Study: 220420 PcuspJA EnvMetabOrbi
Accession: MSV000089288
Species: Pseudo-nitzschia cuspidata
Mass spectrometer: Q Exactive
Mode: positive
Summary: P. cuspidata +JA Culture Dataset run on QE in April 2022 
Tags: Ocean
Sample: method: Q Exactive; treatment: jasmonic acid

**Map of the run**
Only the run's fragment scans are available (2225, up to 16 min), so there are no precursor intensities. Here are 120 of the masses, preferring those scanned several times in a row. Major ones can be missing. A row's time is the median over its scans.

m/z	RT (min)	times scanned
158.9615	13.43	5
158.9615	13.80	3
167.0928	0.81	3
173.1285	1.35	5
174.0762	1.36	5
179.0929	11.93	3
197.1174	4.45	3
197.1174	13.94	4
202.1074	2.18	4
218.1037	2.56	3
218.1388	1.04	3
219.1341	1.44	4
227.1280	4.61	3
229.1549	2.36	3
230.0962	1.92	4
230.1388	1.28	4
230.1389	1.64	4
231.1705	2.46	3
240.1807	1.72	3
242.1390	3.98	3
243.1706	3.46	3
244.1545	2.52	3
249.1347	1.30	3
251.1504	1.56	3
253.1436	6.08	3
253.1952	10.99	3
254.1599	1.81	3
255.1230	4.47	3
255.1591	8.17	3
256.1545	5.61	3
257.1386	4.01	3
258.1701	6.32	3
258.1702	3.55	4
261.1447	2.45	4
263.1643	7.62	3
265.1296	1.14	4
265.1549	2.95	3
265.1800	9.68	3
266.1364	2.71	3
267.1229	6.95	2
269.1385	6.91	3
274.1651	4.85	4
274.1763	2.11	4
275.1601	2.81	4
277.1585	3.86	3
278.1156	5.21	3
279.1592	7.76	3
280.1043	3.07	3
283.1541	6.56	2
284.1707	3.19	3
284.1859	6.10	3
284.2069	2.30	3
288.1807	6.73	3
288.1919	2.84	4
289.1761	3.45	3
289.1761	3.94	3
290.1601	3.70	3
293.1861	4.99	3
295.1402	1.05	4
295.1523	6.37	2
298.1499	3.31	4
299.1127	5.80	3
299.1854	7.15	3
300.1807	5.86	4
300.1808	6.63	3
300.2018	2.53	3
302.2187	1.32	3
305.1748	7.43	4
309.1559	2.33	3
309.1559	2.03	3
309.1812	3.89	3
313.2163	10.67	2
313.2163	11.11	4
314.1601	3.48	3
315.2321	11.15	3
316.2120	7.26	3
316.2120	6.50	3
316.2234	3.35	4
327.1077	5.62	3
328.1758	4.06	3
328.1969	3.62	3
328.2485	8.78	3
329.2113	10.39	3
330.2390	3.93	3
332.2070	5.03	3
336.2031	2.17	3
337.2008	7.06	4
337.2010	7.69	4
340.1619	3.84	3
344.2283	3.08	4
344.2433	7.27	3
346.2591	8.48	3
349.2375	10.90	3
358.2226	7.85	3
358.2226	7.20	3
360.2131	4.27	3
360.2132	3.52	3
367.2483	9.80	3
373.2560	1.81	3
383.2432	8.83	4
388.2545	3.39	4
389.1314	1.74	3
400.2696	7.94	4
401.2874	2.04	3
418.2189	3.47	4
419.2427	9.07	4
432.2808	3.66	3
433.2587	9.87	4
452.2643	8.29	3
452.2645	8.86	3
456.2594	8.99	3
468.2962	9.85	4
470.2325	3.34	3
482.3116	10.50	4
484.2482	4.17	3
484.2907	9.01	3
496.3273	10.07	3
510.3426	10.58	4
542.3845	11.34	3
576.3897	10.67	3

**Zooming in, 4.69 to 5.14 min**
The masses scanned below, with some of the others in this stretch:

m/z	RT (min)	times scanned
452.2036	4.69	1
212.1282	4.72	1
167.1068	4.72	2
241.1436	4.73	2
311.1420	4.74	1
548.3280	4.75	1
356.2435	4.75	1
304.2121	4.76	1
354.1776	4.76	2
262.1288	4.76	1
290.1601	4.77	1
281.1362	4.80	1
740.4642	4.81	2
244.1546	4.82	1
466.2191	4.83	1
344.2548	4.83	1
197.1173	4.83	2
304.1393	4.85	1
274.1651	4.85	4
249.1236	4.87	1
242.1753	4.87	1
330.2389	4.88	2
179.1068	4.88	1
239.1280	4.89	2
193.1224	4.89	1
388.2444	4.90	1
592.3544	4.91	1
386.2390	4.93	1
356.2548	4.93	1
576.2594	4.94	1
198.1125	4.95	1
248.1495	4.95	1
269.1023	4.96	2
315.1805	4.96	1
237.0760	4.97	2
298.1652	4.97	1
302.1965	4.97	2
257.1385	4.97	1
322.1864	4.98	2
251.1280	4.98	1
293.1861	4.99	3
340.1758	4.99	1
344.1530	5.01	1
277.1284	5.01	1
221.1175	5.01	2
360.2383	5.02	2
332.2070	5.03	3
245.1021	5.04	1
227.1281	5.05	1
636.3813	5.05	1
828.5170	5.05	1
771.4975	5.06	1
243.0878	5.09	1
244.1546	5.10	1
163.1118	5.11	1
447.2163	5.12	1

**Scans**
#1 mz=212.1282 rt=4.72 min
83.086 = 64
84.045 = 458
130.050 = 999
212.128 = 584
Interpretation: Ion formula C11H18NO3+; adduct and structure open. Likely class: Carboxylic acids and derivatives.
Candidates for C11H17NO3 [M+H]+, with the chance of each:
  1-cyclohexyl-5-oxopyrrolidine-2-carboxylic acid, O=C(O)C1CCC(=O)N1C1CCCCC1: 0.10
  cyclohexyl (2S)-5-oxopyrrolidine-2-carboxylate, O=C1CCC(C(=O)OC2CCCCC2)N1: 0.06
  C=CCCCCOC(=O)C1CCC(=O)N1 (in silico): 0.04
  something else: 0.80
Fragment ions:
  83.086 = C6H11+
  84.045 = C4H6NO+
  130.050 = C5H8NO3+ loss of C6H10
  212.128 = C11H18NO3+ (precursor)

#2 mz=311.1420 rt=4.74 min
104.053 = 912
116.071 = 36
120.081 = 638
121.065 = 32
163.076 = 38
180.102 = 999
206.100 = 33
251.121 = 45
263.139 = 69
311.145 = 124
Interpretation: C15H23N2O3S+; most likely C15H22N2O3S as [M+H]+. No structure assigned. Likely class: Carboxylic acids and derivatives.
Candidates for C15H22N2O3S [M+H]+, with the chance of each:
  COC(=O)C(Cc1ccccc1)NC(=O)C(N)CCSC (in silico): 0.22
  something else: 0.78
Fragment ions:
  104.053 = C4H10NS+
  120.081 = C8H10N+
  180.102 = C10H14NO2+
  251.121 = C13H19N2OS+ loss of C2H4O2
  263.139 = C14H19N2O3+ loss of CH4S
  311.145 = C15H23N2O3S+ (precursor)

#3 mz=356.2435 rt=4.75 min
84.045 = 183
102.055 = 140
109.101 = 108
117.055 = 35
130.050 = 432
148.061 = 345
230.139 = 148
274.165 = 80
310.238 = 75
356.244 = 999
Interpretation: Tentatively the lipid FA 14:1 amide of glutamic acid (C19H33NO5, [M+H]+).
Fragment ions:
  84.045 = C4H6NO+
  102.055 = C4H8NO2+
  109.101 = C8H13+
  117.055 = C5H9O3+
  130.050 = C5H8NO3+
  148.061 = C5H10NO4+
  230.139 = C11H20NO4+
  274.165 = C13H24NO5+ loss of C6H10
  310.238 = C18H32NO3+ loss of CH2O2
  356.244 = C19H34NO5+ (precursor)

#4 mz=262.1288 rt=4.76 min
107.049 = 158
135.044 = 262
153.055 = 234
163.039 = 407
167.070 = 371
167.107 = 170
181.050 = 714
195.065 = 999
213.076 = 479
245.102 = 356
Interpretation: C11H20NO6+; most likely C11H16O6 as [M+NH4]+. No structure assigned.
Fragment ions:
  107.049 = C7H7O+
  135.044 = C8H7O2+
  153.055 = C8H9O3+
  163.039 = C9H7O3+
  167.070 = C9H11O3+
  167.107 = C10H15O2+ loss of CH5NO4
  181.050 = C9H9O4+
  195.065 = C10H11O4+
  213.076 = C10H13O5+
  245.102 = C11H17O6+ loss of NH3

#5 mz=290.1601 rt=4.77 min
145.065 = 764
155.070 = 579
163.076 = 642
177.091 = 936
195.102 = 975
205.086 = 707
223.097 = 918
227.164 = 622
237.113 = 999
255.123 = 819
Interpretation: Best ion formula, uncertain: C13H24NO6+.
Fragment ions:
  145.065 = C10H9O+
  155.070 = C8H11O3+
  163.076 = C10H11O2+
  177.091 = C11H13O2+
  195.102 = C11H15O3+
  205.086 = C12H13O3+
  223.097 = C12H15O4+
  237.113 = C13H17O4+ loss of 2 H2O + NH3
  255.123 = C13H19O5+ loss of H2O + NH3

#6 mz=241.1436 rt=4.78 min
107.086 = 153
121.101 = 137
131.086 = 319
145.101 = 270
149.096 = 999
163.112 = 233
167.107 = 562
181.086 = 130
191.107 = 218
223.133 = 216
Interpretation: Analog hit: 12-hydroxyjasmonic acid | O=C(O)CC1CCC(=O)C1CC=CCCO | [M+H]+ | delta +14.0157 | +CH2. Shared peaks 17, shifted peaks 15. Ion C13H21O4+, neutral C13H20O4. The link is tentative.
Fragment ions:
  107.086 = C8H11+
  145.101 = C11H13+
  149.096 = C10H13O+ loss of C3H8O3
  163.112 = C11H15O+ loss of C2H6O3
  167.107 = C10H15O2+ loss of C3H6O2
  181.086 = C10H13O3+ loss of C3H8O
  191.107 = C12H15O2+
  223.133 = C13H19O3+ loss of H2O

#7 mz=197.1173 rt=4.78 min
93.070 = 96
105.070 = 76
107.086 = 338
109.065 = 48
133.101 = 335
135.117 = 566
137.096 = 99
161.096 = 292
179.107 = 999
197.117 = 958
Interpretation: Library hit: Loliolide; C11H16O3; [M+H]+; CC1(C)CC(O)CC2(C)OC(=O)C=C12. Compound class: Benzofurans.
Fragment ions:
  93.070 = C7H9+
  105.070 = C8H9+ loss of C3H8O3
  107.086 = C8H11+ loss of C3H6O3
  109.065 = C7H9O+ loss of C4H8O2
  135.117 = C10H15+ loss of CH2O3
  137.096 = C9H13O+ loss of C2H4O2
  161.096 = C11H13O+ loss of 2 H2O
  179.107 = C11H15O2+ loss of H2O
  197.117 = C11H17O3+ (precursor)

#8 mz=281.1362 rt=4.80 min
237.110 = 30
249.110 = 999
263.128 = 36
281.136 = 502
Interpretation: Best ion formula, uncertain: C13H22NaO5+. This ion alone may not settle the call.
Fragment ions:
  249.110 = C12H18NaO4+ loss of CH4O
  281.136 = C13H22NaO5+ (precursor)

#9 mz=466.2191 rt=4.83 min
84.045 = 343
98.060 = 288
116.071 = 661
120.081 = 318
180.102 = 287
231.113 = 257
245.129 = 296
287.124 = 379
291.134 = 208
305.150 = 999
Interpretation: C22H32N3O8+; most likely C22H31N3O8 as [M+H]+. No structure assigned.
Fragment ions:
  84.045 = C4H6NO+
  98.060 = C5H8NO+
  116.071 = C5H10NO2+
  120.081 = C8H10N+
  180.102 = C10H14NO2+
  231.113 = C13H15N2O2+
  245.129 = C14H17N2O2+
  287.124 = C12H19N2O6+
  291.134 = C15H19N2O4+
  305.150 = C16H21N2O4+

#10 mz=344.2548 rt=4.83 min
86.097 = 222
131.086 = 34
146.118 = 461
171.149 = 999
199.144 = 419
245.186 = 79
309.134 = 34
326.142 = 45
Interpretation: C17H34N3O4+; most likely C17H33N3O4 as [M+H]+. No structure assigned. Likely class: Polypeptides.
Fragment ions:
  86.097 = C5H12N+
  146.118 = C7H16NO2+
  171.149 = C9H19N2O+
  199.144 = C10H19N2O2+
  245.186 = C12H25N2O3+ loss of C5H9NO

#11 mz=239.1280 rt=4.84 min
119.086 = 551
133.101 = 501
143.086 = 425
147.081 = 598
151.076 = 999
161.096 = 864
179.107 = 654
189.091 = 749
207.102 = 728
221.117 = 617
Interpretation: Ion formula C13H19O4+; adduct and structure open.
Fragment ions:
  119.086 = C9H11+
  143.086 = C11H11+
  147.081 = C10H11O+ loss of C3H8O3
  151.076 = C9H11O2+ loss of C4H8O2
  161.096 = C11H13O+ loss of C2H6O3
  179.107 = C11H15O2+ loss of C2H4O2
  189.091 = C12H13O2+
  207.102 = C12H15O3+ loss of CH4O
  221.117 = C13H17O3+ loss of H2O

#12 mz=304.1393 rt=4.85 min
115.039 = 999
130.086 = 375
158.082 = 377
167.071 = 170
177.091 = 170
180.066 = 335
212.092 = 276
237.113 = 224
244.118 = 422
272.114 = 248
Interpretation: C13H22NO7+; most likely C13H21NO7 as [M+H]+. No structure assigned. Likely class: Carboxylic acids and derivatives.
Fragment ions:
  115.039 = C5H7O3+
  130.086 = C6H12NO2+
  158.082 = C7H12NO3+
  167.071 = C9H11O3+
  177.091 = C11H13O2+
  212.092 = C10H14NO4+ loss of C3H8O3
  244.118 = C11H18NO5+ loss of C2H4O2
  272.114 = C12H18NO6+ loss of CH4O

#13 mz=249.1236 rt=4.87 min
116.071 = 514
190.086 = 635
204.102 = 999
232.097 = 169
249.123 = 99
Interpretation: C13H17N2O3+; most likely C13H16N2O3 as [M+H]+. No structure assigned.
Candidates for C13H16N2O3 [M+H]+, with the chance of each:
  2-(5-methoxy-1,3-dimethyl-2-oxoindol-3-yl)acetamide, COc1ccc2c(c1)C(C)(CC(N)=O)C(=O)N2C: 0.30
  something else: 0.70
Fragment ions:
  116.071 = C5H10NO2+
  190.086 = C11H12NO2+ loss of C2H5NO
  204.102 = C12H14NO2+ loss of CH3NO
  232.097 = C13H14NO3+ loss of NH3
  249.123 = C13H17N2O3+ (precursor)

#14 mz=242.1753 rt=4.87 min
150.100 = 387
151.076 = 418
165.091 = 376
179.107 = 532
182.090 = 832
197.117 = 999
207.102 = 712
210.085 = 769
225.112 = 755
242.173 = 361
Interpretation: Best ion formula, uncertain: C13H24NO3+. Some main peaks are unassigned, so the spectrum may be mixed.

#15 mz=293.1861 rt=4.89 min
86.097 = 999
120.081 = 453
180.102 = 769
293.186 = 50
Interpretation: Likely COC(=O)C(Cc1ccccc1)NC(=O)C(N)CC(C)C or a close isomer (C16H24N2O3, [M+H]+). Likely class: Carboxylic acids and derivatives.
Fragment ions:
  86.097 = C5H12N+
  120.081 = C8H10N+
  180.102 = C10H14NO2+
  293.186 = C16H25N2O3+ (precursor)

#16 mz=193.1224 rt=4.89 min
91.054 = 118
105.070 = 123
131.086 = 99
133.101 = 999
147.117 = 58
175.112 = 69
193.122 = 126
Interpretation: Ion formula C12H17O2+; adduct and structure open.
Fragment ions:
  91.054 = C7H7+
  105.070 = C8H9+ loss of C4H8O2
  147.117 = C11H15+ loss of CH2O2
  175.112 = C12H15O+ loss of H2O
  193.122 = C12H17O2+ (precursor)

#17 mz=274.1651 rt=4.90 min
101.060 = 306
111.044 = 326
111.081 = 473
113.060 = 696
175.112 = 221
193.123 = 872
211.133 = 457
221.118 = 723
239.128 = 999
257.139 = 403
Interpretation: Ion formula C13H24NO5+; adduct and structure open.
Fragment ions:
  101.060 = C5H9O2+
  111.044 = C6H7O2+
  111.081 = C7H11O+
  113.060 = C6H9O2+
  175.112 = C12H15O+
  193.123 = C12H17O2+
  211.133 = C12H19O3+ loss of CH5NO2
  221.118 = C13H17O3+ loss of 2 H2O + NH3
  239.128 = C13H19O4+ loss of H2O + NH3
  257.139 = C13H21O5+ loss of NH3

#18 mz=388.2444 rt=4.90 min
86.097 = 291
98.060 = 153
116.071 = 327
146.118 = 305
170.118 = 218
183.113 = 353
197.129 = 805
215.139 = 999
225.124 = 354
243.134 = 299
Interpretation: C18H34N3O6+; most likely C18H33N3O6 as [M+H]+. No structure assigned. Likely class: Polypeptides.
Fragment ions:
  86.097 = C5H12N+
  98.060 = C5H8NO+
  116.071 = C5H10NO2+
  146.118 = C7H16NO2+
  170.118 = C9H16NO2+
  183.113 = C9H15N2O2+
  197.129 = C10H17N2O2+
  215.139 = C10H19N2O3+
  225.124 = C11H17N2O3+
  243.134 = C11H19N2O4+

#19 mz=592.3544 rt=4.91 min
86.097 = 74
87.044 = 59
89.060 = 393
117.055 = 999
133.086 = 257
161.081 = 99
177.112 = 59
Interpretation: [M+NH4]+ of C25H50O14, probably COC(=O)COCCOCCOCCOCCOCCOCCOCCOCCOCCOCCOCCO. Likely class: Carboxylic acids and derivatives.
Candidates for C25H50O14 [M+NH4]+, with the chance of each:
  COC(=O)COCCOCCOCCOCCOCCOCCOCCOCCOCCOCCOCCO: 0.74
  something else: 0.26
Fragment ions:
  87.044 = C4H7O2+
  89.060 = C4H9O2+
  117.055 = C5H9O3+
  161.081 = C7H13O4+
  177.112 = C8H17O4+

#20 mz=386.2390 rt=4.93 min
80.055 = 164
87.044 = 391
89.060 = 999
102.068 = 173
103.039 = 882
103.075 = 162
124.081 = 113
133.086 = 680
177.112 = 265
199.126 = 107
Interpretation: C16H36NO9+; most likely C16H32O9 as [M+NH4]+. No structure assigned.
Fragment ions:
  87.044 = C4H7O2+
  89.060 = C4H9O2+
  103.039 = C4H7O3+
  103.075 = C5H11O2+
  177.112 = C8H17O4+

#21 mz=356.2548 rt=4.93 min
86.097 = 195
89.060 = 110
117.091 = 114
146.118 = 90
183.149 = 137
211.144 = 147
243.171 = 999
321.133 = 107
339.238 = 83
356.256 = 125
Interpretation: C18H34N3O4+; most likely C18H33N3O4 as [M+H]+. No structure assigned.
Fragment ions:
  86.097 = C5H12N+
  117.091 = C6H13O2+
  146.118 = C7H16NO2+
  183.149 = C10H19N2O+
  211.144 = C11H19N2O2+
  243.171 = C12H23N2O3+
  356.256 = C18H34N3O4+ (precursor)

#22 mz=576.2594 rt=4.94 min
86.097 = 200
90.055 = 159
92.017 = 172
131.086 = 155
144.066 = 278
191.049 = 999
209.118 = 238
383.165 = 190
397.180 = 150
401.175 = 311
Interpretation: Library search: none. Formula: undetermined. Low-mass fragments fit 144.066 C6H10NO3+, 90.055 C3H8NO2+, 86.097 C5H12N+.

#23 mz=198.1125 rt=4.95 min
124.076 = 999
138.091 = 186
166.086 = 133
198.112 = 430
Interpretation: C10H16NO3+; most likely C10H15NO3 as [M+H]+. No structure assigned.
Fragment ions:
  124.076 = C7H10NO+ loss of C3H6O2
  138.091 = C8H12NO+ loss of C2H4O2
  166.086 = C9H12NO2+ loss of CH4O
  198.112 = C10H16NO3+ (precursor)

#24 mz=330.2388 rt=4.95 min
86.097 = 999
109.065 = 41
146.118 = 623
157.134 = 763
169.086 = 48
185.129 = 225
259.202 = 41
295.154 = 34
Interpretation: C16H32N3O4+; most likely C16H31N3O4 as [M+H]+. No structure assigned. Likely class: Polypeptides.
Fragment ions:
  86.097 = C5H12N+
  109.065 = C7H9O+
  146.118 = C7H16NO2+
  157.134 = C8H17N2O+
  169.086 = C9H13O3+
  185.129 = C9H17N2O2+
  259.202 = C13H27N2O3+ loss of C3H5NO

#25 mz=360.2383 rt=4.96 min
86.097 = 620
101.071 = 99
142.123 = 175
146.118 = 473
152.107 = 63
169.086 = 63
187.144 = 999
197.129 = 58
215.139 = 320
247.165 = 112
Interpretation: Ion formula C18H34NO6+; adduct and structure open. A better scan would help confirm this. Some main peaks are unassigned, so the spectrum may be mixed.

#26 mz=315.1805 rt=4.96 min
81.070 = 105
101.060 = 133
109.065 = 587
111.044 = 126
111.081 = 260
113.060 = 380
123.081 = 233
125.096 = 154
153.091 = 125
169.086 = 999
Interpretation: Ion formula C16H27O6+; adduct and structure open.
Fragment ions:
  81.070 = C6H9+
  101.060 = C5H9O2+
  109.065 = C7H9O+
  111.044 = C6H7O2+
  111.081 = C7H11O+
  113.060 = C6H9O2+
  125.096 = C8H13O+
  153.091 = C9H13O2+
  169.086 = C9H13O3+

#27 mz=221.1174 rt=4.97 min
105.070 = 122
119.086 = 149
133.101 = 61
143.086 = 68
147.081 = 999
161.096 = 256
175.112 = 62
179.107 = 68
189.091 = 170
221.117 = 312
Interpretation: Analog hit: Methyl jasmonate | CCC=CCC1C(=O)CCC1CC(=O)OC | [M+H-H2O]+ | delta +13.9793 | +O -H2. 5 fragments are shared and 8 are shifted. Ion formula C13H17O3+. Likely change: CH2 oxidized to a carbonyl. Treat the relationship as a lead only.
Fragment ions:
  105.070 = C8H9+
  119.086 = C9H11+
  147.081 = C10H11O+ loss of C3H6O2
  161.096 = C11H13O+ loss of C2H4O2
  175.112 = C12H15O+ loss of CH2O2
  179.107 = C11H15O2+ loss of C2H2O
  189.091 = C12H13O2+ loss of CH4O
  221.117 = C13H17O3+ (precursor)

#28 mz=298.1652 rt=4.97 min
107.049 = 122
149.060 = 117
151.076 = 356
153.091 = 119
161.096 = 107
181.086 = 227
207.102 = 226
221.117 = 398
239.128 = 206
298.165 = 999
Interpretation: Ion formula C15H24NO5+; adduct and structure open.
Fragment ions:
  107.049 = C7H7O+
  149.060 = C9H9O2+
  151.076 = C9H11O2+
  153.091 = C9H13O2+
  161.096 = C11H13O+
  181.086 = C10H13O3+
  207.102 = C12H15O3+ loss of C3H9NO2
  221.117 = C13H17O3+ loss of C2H7NO2
  239.128 = C13H19O4+ loss of C2H5NO
  298.165 = C15H24NO5+ (precursor)

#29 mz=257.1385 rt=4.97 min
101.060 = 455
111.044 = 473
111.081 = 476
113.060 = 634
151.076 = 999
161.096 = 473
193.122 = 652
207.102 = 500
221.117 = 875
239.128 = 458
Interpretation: Ion formula C13H21O5+; adduct and structure open.
Fragment ions:
  101.060 = C5H9O2+
  111.044 = C6H7O2+
  111.081 = C7H11O+
  113.060 = C6H9O2+
  151.076 = C9H11O2+
  161.096 = C11H13O+
  193.122 = C12H17O2+ loss of CH2O2 + H2O
  207.102 = C12H15O3+
  221.117 = C13H17O3+ loss of 2 H2O
  239.128 = C13H19O4+ loss of H2O

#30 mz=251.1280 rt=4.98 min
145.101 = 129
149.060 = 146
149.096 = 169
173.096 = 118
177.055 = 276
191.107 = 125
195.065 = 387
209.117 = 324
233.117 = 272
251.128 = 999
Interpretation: C14H19O4+; most likely C14H18O4 as [M+H]+. No structure assigned.
Fragment ions:
  145.101 = C11H13+
  149.060 = C9H9O2+
  149.096 = C10H13O+
  173.096 = C12H13O+ loss of C2H6O3
  177.055 = C10H9O3+ loss of C4H10O
  191.107 = C12H15O2+ loss of C2H4O2
  195.065 = C10H11O4+ loss of C4H8
  209.117 = C12H17O3+ loss of C2H2O
  233.117 = C14H17O3+ loss of H2O
  251.128 = C14H19O4+ (precursor)

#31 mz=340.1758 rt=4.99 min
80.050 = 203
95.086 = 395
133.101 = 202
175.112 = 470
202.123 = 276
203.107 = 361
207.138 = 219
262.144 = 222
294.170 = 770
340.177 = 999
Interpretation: Ion formula C17H26NO6+; adduct and structure open.
Fragment ions:
  80.050 = C5H6N+
  95.086 = C7H11+
  175.112 = C12H15O+
  202.123 = C13H16NO+
  203.107 = C13H15O2+
  207.138 = C13H19O2+
  262.144 = C15H20NO3+ loss of C2H6O3
  294.170 = C16H24NO4+ loss of CH2O2
  340.177 = C17H26NO6+ (precursor)

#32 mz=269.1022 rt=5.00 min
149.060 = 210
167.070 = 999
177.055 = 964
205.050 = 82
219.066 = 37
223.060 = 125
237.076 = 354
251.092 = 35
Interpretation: C13H17O6+; most likely C13H16O6 as [M+H]+. No structure assigned.
Fragment ions:
  149.060 = C9H9O2+
  167.070 = C9H11O3+
  177.055 = C10H9O3+ loss of C3H8O3
  205.050 = C11H9O4+
  223.060 = C11H11O5+ loss of C2H6O
  237.076 = C12H13O5+ loss of CH4O

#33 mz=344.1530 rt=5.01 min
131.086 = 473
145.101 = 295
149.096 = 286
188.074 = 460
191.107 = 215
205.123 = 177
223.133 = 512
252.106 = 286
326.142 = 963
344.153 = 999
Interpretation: C16H26NO5S+; most likely C16H25NO5S as [M+H]+. No structure assigned.
Fragment ions:
  145.101 = C11H13+
  149.096 = C10H13O+
  188.074 = C8H14NO2S+
  191.107 = C12H15O2+
  205.123 = C13H17O2+
  223.133 = C13H19O3+
  252.106 = C13H18NO2S+ loss of C3H8O3
  326.142 = C16H24NO4S+ loss of H2O
  344.153 = C16H26NO5S+ (precursor)

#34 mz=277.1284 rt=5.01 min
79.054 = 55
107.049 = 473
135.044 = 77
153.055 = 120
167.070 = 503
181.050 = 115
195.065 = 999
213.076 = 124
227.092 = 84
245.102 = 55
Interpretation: C12H21O7+; most likely C12H20O7 as [M+H]+. No structure assigned.
Fragment ions:
  79.054 = C6H7+
  107.049 = C7H7O+
  135.044 = C8H7O2+
  167.070 = C9H11O3+
  181.050 = C9H9O4+
  195.065 = C10H11O4+
  213.076 = C10H13O5+
  227.092 = C11H15O5+
  245.102 = C11H17O6+ loss of CH4O

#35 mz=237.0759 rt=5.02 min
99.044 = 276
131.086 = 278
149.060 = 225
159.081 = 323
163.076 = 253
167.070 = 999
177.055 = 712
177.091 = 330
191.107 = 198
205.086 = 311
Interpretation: Ion formula C12H13O5+; adduct and structure open.
Fragment ions:
  99.044 = C5H7O2+
  149.060 = C9H9O2+ loss of C3H4O3
  159.081 = C11H11O+ loss of CH2O4
  163.076 = C10H11O2+ loss of C2H2O3
  167.070 = C9H11O3+ loss of C3H2O2
  177.055 = C10H9O3+ loss of C2H4O2

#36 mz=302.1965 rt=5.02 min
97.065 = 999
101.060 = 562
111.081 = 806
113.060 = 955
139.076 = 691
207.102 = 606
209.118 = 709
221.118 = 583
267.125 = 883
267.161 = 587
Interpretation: C15H28NO5+; most likely C15H24O5 as [M+NH4]+. No structure assigned.
Fragment ions:
  97.065 = C6H9O+
  101.060 = C5H9O2+
  111.081 = C7H11O+
  113.060 = C6H9O2+
  139.076 = C8H11O2+
  207.102 = C12H15O3+
  209.118 = C12H17O3+
  221.118 = C13H17O3+

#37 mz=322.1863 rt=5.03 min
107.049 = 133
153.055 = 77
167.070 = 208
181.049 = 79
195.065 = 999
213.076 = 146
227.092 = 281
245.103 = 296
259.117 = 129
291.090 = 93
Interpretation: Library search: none. Formula: undetermined. Low-mass fragments fit 107.049 C7H7O+.

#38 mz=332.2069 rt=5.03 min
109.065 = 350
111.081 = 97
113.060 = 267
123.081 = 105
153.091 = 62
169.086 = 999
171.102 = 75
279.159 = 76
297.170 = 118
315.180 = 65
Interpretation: C16H30NO6+; most likely C16H26O6 as [M+NH4]+. No structure assigned.
Fragment ions:
  109.065 = C7H9O+
  111.081 = C7H11O+
  113.060 = C6H9O2+
  153.091 = C9H13O2+
  169.086 = C9H13O3+
  171.102 = C9H15O3+
  279.159 = C16H23O4+ loss of 2 H2O + NH3
  297.170 = C16H25O5+ loss of H2O + NH3
  315.180 = C16H27O6+ loss of NH3

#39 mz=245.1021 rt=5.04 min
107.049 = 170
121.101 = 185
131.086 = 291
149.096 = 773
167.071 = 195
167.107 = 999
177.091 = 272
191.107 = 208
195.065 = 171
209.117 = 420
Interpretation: C11H17O6+; most likely C11H16O6 as [M+H]+. No structure assigned.
Fragment ions:
  107.049 = C7H7O+
  149.096 = C10H13O+ loss of CH4O5
  167.071 = C9H11O3+ loss of C2H6O3
  167.107 = C10H15O2+ loss of CH2O4
  195.065 = C10H11O4+

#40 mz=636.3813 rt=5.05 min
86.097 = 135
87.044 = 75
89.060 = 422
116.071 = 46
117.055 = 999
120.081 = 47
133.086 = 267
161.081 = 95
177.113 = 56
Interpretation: [M+NH4]+ of C27H54O15, probably COC(=O)COCCOCCOCCOCCOCCOCCOCCOCCOCCOCCOCCOCCO. Likely class: Carboxylic acids and derivatives.
Candidates for C27H54O15 [M+NH4]+, with the chance of each:
  COC(=O)COCCOCCOCCOCCOCCOCCOCCOCCOCCOCCOCCOCCO: 0.72
  O=C(O)CCOCCOCCOCCOCCOCCOCCOCCOCCOCCOCCOCCOCCO: 0.06
  something else: 0.22
Fragment ions:
  87.044 = C4H7O2+
  89.060 = C4H9O2+
  117.055 = C5H9O3+
  161.081 = C7H13O4+
  177.113 = C8H17O4+

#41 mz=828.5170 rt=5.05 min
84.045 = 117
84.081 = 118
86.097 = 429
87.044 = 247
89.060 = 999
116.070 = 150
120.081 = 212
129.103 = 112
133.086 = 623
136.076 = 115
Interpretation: Best ion formula, uncertain: C36H78NO19+. Likely class: Organooxygen compounds. A better scan would help confirm this.
Fragment ions:
  87.044 = C4H7O2+
  89.060 = C4H9O2+

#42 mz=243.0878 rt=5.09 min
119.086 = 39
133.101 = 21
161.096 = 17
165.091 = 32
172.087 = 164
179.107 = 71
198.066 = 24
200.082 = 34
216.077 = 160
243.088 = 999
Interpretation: Likely lumichrome, Cc1cc2nc3[nH]c(=O)[nH]c(=O)c3nc2cc1C or a close isomer (C12H10N4O2, [M+H]+).
Fragment ions:
  119.086 = C9H11+
  172.087 = C10H10N3+ loss of C2HNO2
  198.066 = C11H8N3O+ loss of CH3NO
  200.082 = C11H10N3O+ loss of HNCO
  216.077 = C11H10N3O2+ loss of HCN
  243.088 = C12H11N4O2+ (precursor)

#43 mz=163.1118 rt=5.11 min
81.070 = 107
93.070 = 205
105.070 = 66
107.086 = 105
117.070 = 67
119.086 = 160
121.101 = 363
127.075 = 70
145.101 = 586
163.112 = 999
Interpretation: Ion formula C11H15O+; adduct and structure open.
Fragment ions:
  81.070 = C6H9+ loss of C5H6O
  93.070 = C7H9+ loss of C4H6O
  105.070 = C8H9+ loss of C3H6O
  107.086 = C8H11+ loss of C3H4O
  117.070 = C9H9+ loss of C2H6O
  119.086 = C9H11+ loss of C2H4O
  145.101 = C11H13+ loss of H2O
  163.112 = C11H15O+ (precursor)

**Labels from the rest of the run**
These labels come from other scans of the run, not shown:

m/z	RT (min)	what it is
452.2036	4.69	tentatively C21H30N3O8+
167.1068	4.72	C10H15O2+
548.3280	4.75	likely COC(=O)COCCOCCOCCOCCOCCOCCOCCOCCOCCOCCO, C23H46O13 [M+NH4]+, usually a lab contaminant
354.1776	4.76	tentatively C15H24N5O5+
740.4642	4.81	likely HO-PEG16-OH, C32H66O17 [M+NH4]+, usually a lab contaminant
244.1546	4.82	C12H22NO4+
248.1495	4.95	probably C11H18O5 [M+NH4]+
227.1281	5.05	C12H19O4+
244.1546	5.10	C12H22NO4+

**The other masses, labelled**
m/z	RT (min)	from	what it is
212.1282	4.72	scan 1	C11H18NO3+
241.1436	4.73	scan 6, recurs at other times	probably C13H20O4 [M+H]+ (perhaps background, or a peak's tail)
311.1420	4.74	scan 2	probably C15H22N2O3S [M+H]+
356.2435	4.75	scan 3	tentatively FA 14:1 amide of glutamic acid, C19H33NO5 [M+H]+
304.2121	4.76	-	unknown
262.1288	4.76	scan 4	probably C11H16O6 [M+NH4]+
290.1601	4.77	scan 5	tentatively C13H24NO6+
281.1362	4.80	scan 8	tentatively C13H22NaO5+
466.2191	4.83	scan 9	probably C22H31N3O8 [M+H]+
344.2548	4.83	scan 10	probably C17H33N3O4 [M+H]+
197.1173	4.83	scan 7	putatively Loliolide, C11H16O3 [M+H]+
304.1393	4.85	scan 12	probably C13H21NO7 [M+H]+
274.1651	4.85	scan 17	C13H24NO5+
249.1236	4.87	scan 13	probably C13H16N2O3 [M+H]+
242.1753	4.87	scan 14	tentatively C13H24NO3+ (the spectrum may be mixed)
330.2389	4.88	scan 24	probably C16H31N3O4 [M+H]+
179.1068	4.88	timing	probably [M+H-H2O]+ of the molecule that gives 197.1173 (putatively Loliolide)
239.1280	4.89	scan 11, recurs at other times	C13H19O4+ (perhaps background, or a peak's tail)
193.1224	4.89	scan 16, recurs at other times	C12H17O2+ (perhaps background, or a peak's tail)
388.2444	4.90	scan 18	probably C18H33N3O6 [M+H]+
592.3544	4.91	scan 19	likely COC(=O)COCCOCCOCCOCCOCCOCCOCCOCCOCCOCCOCCO, C25H50O14 [M+NH4]+, usually a lab contaminant
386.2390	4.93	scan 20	probably C16H32O9 [M+NH4]+
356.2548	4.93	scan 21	probably C18H33N3O4 [M+H]+
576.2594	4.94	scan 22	unknown
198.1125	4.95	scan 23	probably C10H15NO3 [M+H]+
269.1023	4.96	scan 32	probably C13H16O6 [M+H]+
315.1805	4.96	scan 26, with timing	probably [M+H]+ of the molecule that gives 332.2070 (C16H26O6)
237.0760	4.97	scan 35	C12H13O5+
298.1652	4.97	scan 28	C15H24NO5+
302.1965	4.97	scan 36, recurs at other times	probably C15H24O5 [M+NH4]+ (perhaps background, or a peak's tail)
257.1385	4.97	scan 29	C13H21O5+
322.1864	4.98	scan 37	unknown
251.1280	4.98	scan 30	probably C14H18O4 [M+H]+
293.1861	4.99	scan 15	likely COC(=O)C(Cc1ccccc1)NC(=O)C(N)CC(C)C or an isomer, C16H24N2O3 [M+H]+
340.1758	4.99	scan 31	C17H26NO6+
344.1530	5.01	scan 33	probably C16H25NO5S [M+H]+
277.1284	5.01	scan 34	probably C12H20O7 [M+H]+
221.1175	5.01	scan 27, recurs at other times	C13H17O3+ (perhaps background, or a peak's tail)
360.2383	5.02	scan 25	probably C18H34NO6+ (the spectrum may be mixed)
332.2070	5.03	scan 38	probably C16H26O6 [M+NH4]+
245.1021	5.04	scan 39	probably C11H16O6 [M+H]+
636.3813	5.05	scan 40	likely COC(=O)COCCOCCOCCOCCOCCOCCOCCOCCOCCOCCOCCOCCO, C27H54O15 [M+NH4]+, usually a lab contaminant
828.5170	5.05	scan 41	tentatively C36H78NO19+
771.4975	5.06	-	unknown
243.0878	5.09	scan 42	likely lumichrome or an isomer, C12H10N4O2 [M+H]+
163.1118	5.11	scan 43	C11H15O+
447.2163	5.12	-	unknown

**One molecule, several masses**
- At 4.83 min, 2 masses probably come from one molecule, putatively Loliolide (C11H16O3): 197.1173 [M+H]+ and 179.1068 [M+H-H2O]+.
- At 5.03 min, 2 masses probably come from one molecule, C16H26O6: 332.2070 [M+NH4]+ and 315.1805 [M+H]+.